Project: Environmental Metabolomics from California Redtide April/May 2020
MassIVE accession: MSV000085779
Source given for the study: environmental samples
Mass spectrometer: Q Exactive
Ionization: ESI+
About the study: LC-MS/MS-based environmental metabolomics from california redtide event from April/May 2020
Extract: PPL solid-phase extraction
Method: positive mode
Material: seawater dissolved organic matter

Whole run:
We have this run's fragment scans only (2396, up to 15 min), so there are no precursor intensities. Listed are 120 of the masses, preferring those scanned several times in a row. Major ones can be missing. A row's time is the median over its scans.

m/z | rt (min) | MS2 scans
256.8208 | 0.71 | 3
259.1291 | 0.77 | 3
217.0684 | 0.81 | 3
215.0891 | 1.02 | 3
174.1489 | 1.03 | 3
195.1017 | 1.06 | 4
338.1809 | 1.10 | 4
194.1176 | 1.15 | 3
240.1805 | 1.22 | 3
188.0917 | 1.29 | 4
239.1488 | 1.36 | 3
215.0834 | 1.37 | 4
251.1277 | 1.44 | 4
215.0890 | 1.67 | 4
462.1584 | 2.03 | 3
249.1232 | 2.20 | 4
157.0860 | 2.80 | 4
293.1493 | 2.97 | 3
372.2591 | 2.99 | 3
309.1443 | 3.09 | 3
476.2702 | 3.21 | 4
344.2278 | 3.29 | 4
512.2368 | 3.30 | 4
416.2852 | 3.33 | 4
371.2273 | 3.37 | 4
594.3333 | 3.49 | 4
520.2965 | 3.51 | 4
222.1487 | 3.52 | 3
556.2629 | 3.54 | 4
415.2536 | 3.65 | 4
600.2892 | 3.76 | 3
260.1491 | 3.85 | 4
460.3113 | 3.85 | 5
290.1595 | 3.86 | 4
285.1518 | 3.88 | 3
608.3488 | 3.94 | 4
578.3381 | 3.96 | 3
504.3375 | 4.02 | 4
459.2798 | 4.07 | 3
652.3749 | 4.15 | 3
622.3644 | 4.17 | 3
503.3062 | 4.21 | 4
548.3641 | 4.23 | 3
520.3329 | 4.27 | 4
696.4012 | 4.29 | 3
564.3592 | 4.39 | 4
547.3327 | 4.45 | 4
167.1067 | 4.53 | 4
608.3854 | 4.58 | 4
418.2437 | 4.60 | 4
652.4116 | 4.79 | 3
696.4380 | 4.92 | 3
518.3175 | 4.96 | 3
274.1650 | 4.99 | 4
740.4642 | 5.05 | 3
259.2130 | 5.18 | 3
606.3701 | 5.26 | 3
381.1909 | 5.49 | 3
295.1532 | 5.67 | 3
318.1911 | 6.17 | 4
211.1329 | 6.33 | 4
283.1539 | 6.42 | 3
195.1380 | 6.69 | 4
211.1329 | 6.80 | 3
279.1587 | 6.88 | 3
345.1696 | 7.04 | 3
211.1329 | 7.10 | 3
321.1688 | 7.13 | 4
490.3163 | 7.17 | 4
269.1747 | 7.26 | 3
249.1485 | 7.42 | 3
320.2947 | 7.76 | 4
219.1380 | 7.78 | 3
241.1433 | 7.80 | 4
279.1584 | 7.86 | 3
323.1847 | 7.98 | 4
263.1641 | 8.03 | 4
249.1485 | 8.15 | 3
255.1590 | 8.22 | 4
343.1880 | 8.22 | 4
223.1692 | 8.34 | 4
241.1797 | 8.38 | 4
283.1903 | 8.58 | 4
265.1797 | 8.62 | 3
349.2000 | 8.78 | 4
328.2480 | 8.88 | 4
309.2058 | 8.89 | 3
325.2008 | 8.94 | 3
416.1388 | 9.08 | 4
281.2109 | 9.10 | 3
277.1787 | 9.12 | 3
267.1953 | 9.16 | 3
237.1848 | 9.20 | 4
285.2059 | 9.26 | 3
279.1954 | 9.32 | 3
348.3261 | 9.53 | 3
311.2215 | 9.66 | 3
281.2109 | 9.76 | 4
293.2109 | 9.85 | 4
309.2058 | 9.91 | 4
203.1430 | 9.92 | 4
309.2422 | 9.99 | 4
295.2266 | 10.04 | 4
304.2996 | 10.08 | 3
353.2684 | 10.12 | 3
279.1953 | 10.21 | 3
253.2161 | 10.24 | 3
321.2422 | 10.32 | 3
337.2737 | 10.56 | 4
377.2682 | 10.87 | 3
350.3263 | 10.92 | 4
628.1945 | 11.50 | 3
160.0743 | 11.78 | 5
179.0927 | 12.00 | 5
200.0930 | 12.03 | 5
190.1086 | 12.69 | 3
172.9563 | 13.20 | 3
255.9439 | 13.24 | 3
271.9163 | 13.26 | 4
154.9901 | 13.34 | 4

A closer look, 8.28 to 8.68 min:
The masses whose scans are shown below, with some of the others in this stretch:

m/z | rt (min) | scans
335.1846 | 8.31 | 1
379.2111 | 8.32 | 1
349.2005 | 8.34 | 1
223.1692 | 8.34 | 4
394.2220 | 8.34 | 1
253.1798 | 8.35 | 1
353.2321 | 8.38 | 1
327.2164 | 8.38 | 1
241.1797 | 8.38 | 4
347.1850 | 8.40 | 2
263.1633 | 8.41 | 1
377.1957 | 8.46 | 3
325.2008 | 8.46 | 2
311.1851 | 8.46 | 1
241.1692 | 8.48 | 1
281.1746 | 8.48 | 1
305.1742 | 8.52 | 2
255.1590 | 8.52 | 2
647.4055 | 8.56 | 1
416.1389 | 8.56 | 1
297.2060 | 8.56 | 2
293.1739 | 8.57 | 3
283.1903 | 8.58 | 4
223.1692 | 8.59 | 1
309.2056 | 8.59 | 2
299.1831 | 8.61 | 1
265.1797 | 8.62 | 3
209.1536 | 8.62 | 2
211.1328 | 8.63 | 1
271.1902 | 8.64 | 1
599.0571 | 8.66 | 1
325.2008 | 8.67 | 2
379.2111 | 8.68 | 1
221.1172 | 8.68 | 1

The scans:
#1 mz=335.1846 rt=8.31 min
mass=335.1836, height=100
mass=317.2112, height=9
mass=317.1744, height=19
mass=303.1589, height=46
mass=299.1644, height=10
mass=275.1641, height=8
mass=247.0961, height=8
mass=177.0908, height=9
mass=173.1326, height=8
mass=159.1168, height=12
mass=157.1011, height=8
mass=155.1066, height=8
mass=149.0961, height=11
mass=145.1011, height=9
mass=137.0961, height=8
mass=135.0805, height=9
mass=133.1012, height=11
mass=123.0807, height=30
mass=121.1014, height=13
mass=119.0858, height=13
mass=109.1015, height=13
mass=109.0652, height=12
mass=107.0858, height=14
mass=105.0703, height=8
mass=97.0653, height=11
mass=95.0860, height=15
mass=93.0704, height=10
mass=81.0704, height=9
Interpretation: Precursor loses H2O to 317.1744, CH4O to 303.1589, 2 H2O to 299.1644, C6H10O5 to 173.1326. Small ions: 119.0858 C9H11+, 109.1015 C8H13+, 109.0652 C7H9O+, 107.0858 C8H11+, 95.0860 C7H11+.

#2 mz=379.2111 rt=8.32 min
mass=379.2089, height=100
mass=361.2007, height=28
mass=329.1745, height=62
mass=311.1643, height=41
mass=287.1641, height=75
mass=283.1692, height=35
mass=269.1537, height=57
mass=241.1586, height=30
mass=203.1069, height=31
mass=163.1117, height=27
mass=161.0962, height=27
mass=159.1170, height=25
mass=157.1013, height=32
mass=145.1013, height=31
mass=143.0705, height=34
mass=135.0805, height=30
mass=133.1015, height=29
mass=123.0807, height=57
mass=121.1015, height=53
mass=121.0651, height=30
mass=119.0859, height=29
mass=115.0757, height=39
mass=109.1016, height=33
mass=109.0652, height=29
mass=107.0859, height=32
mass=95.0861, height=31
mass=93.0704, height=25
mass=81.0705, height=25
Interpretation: Small ions: 143.0705 C7H11O3+, 115.0757 C6H11O2+, 109.1016 C8H13+, 107.0859 C8H11+, 95.0861 C7H11+.

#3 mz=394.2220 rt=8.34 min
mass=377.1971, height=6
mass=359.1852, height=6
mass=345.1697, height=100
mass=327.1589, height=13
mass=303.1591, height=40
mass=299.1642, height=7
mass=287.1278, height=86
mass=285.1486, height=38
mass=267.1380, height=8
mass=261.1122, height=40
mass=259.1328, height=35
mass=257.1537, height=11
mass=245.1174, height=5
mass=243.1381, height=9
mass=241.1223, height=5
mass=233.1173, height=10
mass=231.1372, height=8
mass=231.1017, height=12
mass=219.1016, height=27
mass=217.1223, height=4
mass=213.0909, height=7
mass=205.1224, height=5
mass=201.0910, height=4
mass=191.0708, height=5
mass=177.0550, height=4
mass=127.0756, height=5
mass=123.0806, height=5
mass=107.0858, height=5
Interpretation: Ion C21H32NO6+, likely [M+NH4]+ of C21H28O6; structure open.

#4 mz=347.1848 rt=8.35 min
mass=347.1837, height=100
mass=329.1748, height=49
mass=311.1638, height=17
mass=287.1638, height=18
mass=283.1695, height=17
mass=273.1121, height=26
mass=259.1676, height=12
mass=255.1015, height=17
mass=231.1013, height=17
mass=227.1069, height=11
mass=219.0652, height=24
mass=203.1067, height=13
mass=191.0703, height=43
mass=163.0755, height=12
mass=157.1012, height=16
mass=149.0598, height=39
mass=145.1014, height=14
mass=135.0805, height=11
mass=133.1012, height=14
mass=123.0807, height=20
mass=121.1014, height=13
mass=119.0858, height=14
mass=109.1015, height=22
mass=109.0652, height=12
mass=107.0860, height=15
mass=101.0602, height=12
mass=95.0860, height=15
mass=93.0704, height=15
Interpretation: Precursor loses H2O to 329.1748, 2 H2O to 311.1638, C2H4O2 to 287.1638, CH2O2 + H2O to 283.1695. Small ions: 119.0858 C9H11+, 109.1015 C8H13+, 107.0860 C8H11+, 95.0860 C7H11+, 93.0704 C7H9+.

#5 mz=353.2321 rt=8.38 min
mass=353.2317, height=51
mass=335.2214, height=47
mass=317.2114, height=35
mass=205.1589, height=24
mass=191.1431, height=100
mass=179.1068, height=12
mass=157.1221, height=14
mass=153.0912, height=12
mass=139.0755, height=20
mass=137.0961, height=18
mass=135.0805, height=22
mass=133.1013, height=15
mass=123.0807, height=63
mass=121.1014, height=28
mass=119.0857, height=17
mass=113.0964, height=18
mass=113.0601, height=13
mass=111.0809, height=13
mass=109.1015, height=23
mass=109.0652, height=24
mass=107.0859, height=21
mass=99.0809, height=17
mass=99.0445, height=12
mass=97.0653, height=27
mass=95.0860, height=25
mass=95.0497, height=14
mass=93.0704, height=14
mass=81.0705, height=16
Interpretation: Ion formula C20H33O5+; adduct and structure open. (p = 1.00)

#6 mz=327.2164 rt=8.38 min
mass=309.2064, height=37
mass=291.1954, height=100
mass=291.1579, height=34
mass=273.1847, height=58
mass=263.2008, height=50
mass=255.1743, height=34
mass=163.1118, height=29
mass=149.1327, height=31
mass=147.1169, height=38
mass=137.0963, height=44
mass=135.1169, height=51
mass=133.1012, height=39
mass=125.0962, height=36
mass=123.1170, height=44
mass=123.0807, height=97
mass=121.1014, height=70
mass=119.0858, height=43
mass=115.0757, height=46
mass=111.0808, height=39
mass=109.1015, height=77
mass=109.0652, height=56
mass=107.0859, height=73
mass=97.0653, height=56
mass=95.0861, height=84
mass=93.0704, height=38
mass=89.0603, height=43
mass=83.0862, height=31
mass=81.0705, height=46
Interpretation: Ion C18H31O5+, likely [M+H]+ of C18H30O5; structure open. (p = 0.84)

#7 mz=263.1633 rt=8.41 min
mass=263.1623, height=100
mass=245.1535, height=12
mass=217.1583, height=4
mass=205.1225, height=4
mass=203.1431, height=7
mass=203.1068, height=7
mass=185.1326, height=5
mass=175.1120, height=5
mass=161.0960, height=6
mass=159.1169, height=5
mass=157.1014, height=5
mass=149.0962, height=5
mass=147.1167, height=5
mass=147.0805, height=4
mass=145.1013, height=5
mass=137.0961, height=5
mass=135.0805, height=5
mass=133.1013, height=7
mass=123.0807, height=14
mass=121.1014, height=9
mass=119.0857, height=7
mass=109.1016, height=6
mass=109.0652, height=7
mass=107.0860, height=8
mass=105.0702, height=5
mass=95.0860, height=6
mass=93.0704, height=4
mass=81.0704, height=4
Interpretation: Precursor loses H2O to 245.1535, CH2O2 to 217.1583, C2H4O2 to 203.1431. Small ions: 119.0857 C9H11+, 109.1016 C8H13+, 109.0652 C7H9O+, 107.0860 C8H11+, 95.0860 C7H11+.

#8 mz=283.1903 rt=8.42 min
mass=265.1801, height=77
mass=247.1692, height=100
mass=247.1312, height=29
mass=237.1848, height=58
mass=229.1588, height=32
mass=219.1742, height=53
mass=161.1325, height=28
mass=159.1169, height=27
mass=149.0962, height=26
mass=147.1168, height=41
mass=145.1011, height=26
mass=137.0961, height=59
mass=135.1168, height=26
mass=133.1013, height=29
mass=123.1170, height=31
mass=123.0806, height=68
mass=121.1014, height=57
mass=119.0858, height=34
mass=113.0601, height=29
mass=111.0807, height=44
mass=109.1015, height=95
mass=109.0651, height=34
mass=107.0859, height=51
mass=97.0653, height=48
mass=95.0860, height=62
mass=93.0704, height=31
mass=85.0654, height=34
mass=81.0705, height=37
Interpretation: Ion formula C16H27O4+; adduct and structure open. (p = 1.00)

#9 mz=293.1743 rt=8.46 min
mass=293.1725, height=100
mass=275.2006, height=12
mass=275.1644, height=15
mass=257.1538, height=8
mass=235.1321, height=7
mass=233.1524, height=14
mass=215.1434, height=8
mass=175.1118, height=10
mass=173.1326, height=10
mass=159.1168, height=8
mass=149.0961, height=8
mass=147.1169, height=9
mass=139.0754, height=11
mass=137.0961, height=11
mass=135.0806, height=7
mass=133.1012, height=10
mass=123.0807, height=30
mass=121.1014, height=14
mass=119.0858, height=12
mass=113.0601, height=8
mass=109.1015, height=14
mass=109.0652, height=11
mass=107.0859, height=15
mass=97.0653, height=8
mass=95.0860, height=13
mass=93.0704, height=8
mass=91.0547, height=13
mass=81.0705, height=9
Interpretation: Formula candidates: C17H25O4+, score 0.89. If right, neutral C17H24O4, [M+H]+. Precursor loses H2O to 275.1644, 2 H2O to 257.1538, C6H10O4 to 147.1169. Small ions: 119.0858 C9H11+, 109.1015 C8H13+, 107.0859 C8H11+, 95.0860 C7H11+, 91.0547 C7H7+.

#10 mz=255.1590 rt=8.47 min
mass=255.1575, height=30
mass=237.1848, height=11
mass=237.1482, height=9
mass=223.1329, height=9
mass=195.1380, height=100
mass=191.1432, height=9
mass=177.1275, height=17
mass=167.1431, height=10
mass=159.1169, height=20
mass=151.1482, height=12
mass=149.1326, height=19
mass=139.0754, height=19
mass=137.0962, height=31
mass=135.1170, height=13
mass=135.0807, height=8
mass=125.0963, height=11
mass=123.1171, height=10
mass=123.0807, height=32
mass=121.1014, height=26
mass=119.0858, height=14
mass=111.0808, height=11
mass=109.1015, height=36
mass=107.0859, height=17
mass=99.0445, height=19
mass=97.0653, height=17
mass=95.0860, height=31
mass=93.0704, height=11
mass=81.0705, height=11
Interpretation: Ion C14H23O4+, likely [M+H]+ of C14H22O4; structure open. (p = 0.83)

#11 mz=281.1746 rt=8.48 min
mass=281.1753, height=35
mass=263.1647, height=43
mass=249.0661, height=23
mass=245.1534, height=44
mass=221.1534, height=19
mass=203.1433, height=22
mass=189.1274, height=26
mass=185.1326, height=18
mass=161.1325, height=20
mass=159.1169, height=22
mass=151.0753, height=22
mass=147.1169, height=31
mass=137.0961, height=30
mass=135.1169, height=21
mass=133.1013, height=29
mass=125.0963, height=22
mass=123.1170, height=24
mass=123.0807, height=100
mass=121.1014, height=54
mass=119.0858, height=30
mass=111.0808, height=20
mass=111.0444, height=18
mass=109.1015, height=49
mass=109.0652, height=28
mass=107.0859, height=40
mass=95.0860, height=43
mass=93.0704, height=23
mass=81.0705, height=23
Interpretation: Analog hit: Dihydroartemisinin | CC1CCC2C(C)C(O)OC3OC4(C)CCC1C32OO4 | [M+H-H2O]+ | delta +14.0157 | +CH2. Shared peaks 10, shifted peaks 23. That gives C16H25O4+. The formula is firmer than the structure.

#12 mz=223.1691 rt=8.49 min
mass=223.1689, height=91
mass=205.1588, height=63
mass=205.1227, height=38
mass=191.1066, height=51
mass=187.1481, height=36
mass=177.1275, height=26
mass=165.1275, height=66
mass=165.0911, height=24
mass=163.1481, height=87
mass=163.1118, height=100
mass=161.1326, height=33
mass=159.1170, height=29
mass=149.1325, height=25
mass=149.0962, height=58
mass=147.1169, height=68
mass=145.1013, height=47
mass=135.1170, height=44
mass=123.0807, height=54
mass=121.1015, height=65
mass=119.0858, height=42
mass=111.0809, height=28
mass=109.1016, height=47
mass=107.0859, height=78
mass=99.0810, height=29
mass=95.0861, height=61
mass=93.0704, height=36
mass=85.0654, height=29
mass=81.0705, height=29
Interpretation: Ion formula C14H23O2+; adduct and structure open. (p = 1.00)

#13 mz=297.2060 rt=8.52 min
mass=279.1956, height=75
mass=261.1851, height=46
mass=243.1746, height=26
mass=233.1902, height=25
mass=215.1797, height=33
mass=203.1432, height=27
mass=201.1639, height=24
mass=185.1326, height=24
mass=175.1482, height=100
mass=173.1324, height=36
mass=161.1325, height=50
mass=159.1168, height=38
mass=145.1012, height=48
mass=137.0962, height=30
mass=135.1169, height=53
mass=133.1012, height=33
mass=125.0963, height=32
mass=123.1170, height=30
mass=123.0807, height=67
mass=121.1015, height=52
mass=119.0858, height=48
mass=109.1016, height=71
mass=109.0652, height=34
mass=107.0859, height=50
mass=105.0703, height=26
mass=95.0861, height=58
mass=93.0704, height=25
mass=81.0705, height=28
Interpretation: Ion formula C17H29O4+; adduct and structure open. (p = 0.97)

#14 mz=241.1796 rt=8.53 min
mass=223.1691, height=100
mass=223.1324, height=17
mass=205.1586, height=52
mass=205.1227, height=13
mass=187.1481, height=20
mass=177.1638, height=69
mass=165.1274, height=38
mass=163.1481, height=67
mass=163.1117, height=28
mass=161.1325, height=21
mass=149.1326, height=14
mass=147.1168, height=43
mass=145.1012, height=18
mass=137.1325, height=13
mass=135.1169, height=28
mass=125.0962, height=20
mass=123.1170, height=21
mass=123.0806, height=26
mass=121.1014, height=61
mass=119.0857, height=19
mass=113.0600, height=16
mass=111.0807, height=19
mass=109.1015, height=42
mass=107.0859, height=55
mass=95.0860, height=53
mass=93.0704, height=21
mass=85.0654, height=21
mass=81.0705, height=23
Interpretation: Ion C14H25O3+, likely [M+H]+ of C14H24O3; structure open. (p = 0.92)

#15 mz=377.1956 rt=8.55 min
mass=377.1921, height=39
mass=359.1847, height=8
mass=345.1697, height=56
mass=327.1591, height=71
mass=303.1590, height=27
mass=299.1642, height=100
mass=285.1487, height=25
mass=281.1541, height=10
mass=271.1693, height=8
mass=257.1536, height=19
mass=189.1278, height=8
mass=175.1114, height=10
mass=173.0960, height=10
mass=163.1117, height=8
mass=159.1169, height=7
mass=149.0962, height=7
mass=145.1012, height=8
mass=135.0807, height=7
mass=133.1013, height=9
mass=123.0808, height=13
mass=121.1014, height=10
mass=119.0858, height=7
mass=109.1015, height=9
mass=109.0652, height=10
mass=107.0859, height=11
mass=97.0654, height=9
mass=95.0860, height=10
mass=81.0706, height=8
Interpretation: Ion C21H29O6+, likely [M+H]+ of C21H28O6; structure open.

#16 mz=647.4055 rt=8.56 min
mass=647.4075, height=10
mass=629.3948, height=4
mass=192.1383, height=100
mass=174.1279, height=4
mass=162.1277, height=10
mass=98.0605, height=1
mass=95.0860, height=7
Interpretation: C32H52FN8O5+ fits the precursor's mass; [M+H]+ of C32H51FN8O5. Structure not assigned.

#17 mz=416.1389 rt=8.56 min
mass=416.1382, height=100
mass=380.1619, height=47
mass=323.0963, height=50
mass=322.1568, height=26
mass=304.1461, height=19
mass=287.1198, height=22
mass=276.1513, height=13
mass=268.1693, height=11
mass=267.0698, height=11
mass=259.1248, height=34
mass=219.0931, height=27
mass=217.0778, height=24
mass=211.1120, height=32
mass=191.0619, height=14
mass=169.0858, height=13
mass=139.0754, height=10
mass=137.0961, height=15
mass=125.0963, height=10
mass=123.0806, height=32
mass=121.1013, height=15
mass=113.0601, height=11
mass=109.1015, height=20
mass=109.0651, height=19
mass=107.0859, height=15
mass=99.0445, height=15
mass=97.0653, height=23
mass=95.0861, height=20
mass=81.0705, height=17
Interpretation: Small ions: 109.1015 C8H13+, 109.0651 C7H9O+, 97.0653 C6H9O+, 95.0861 C7H11+, 81.0705 C6H9+.

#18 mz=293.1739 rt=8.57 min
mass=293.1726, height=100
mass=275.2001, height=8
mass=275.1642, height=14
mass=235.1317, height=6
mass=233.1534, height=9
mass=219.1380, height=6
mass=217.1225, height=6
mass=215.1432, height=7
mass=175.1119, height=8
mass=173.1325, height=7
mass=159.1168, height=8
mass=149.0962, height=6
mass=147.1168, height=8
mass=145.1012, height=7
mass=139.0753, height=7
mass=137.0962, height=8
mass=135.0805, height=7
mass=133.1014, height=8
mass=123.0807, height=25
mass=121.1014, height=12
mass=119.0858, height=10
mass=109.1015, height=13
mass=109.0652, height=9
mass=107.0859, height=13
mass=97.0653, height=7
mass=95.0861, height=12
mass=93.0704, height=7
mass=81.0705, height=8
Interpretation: Precursor loses H2O to 275.1642, C2H4O2 to 233.1534, C6H10O4 to 147.1168. Small ions: 119.0858 C9H11+, 109.1015 C8H13+, 109.0652 C7H9O+, 107.0859 C8H11+, 95.0861 C7H11+.

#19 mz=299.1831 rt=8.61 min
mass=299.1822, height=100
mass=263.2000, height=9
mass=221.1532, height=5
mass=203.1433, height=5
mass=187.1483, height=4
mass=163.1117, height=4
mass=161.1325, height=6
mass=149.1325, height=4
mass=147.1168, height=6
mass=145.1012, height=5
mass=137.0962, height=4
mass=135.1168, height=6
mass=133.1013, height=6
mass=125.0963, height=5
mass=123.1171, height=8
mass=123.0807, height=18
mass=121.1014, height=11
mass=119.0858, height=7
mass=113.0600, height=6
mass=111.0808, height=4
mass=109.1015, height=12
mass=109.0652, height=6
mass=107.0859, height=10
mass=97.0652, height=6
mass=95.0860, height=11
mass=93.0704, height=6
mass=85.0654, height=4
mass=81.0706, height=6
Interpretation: Small ions: 123.1171 C9H15+, 119.0858 C9H11+, 109.1015 C8H13+, 107.0859 C8H11+, 95.0860 C7H11+.

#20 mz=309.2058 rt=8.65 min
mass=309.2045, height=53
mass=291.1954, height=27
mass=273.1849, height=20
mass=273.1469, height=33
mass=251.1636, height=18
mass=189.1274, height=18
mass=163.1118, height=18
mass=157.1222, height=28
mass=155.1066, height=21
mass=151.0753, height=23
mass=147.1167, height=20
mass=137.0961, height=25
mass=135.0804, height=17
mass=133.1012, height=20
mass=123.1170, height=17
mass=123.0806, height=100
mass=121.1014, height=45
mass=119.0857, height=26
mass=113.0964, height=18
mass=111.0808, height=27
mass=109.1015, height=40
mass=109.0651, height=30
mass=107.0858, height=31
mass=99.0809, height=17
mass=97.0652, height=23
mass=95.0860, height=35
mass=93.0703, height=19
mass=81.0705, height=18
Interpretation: Formula candidates: C18H29O4+, score 0.81. Precursor loses H2O to 291.1954, 2 H2O to 273.1849. Small ions: 111.0808 C7H11O+, 109.1015 C8H13+, 109.0651 C7H9O+, 107.0858 C8H11+, 95.0860 C7H11+.

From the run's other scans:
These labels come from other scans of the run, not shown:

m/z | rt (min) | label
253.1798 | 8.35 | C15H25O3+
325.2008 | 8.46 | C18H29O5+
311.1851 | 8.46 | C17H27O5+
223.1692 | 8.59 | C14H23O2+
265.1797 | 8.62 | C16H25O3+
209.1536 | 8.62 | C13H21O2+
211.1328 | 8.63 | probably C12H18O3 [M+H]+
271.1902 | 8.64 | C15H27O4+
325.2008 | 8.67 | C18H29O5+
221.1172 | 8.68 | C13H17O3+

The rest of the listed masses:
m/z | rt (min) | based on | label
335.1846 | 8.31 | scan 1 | unknown
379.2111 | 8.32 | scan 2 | unknown
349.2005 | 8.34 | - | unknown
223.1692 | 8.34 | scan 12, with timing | probably [M+H-H2O]+ of the molecule that gives 241.1797 (C14H24O3)
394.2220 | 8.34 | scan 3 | probably C21H28O6 [M+NH4]+
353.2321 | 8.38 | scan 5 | C20H33O5+
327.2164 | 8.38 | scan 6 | probably C18H30O5 [M+H]+
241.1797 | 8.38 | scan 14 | probably C14H24O3 [M+H]+
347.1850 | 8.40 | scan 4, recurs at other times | unknown (perhaps background, or a peak's tail)
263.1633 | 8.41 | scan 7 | unknown
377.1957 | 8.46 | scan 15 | probably C21H28O6 [M+H]+
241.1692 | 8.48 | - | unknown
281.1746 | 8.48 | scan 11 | C16H25O4+
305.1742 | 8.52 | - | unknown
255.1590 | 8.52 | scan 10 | probably C14H22O4 [M+H]+
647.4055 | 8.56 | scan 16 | probably C32H51FN8O5 [M+H]+
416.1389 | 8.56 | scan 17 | unknown
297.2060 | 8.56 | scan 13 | C17H29O4+
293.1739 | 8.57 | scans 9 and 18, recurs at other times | unknown (perhaps background, or a peak's tail)
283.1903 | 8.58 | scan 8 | C16H27O4+
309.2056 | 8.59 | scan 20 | unknown
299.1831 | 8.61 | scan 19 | unknown
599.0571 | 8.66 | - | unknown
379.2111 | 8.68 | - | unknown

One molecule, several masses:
- At 8.38 min, 2 masses probably come from one molecule, C14H24O3: 241.1797 [M+H]+ and 223.1692 [M+H-H2O]+.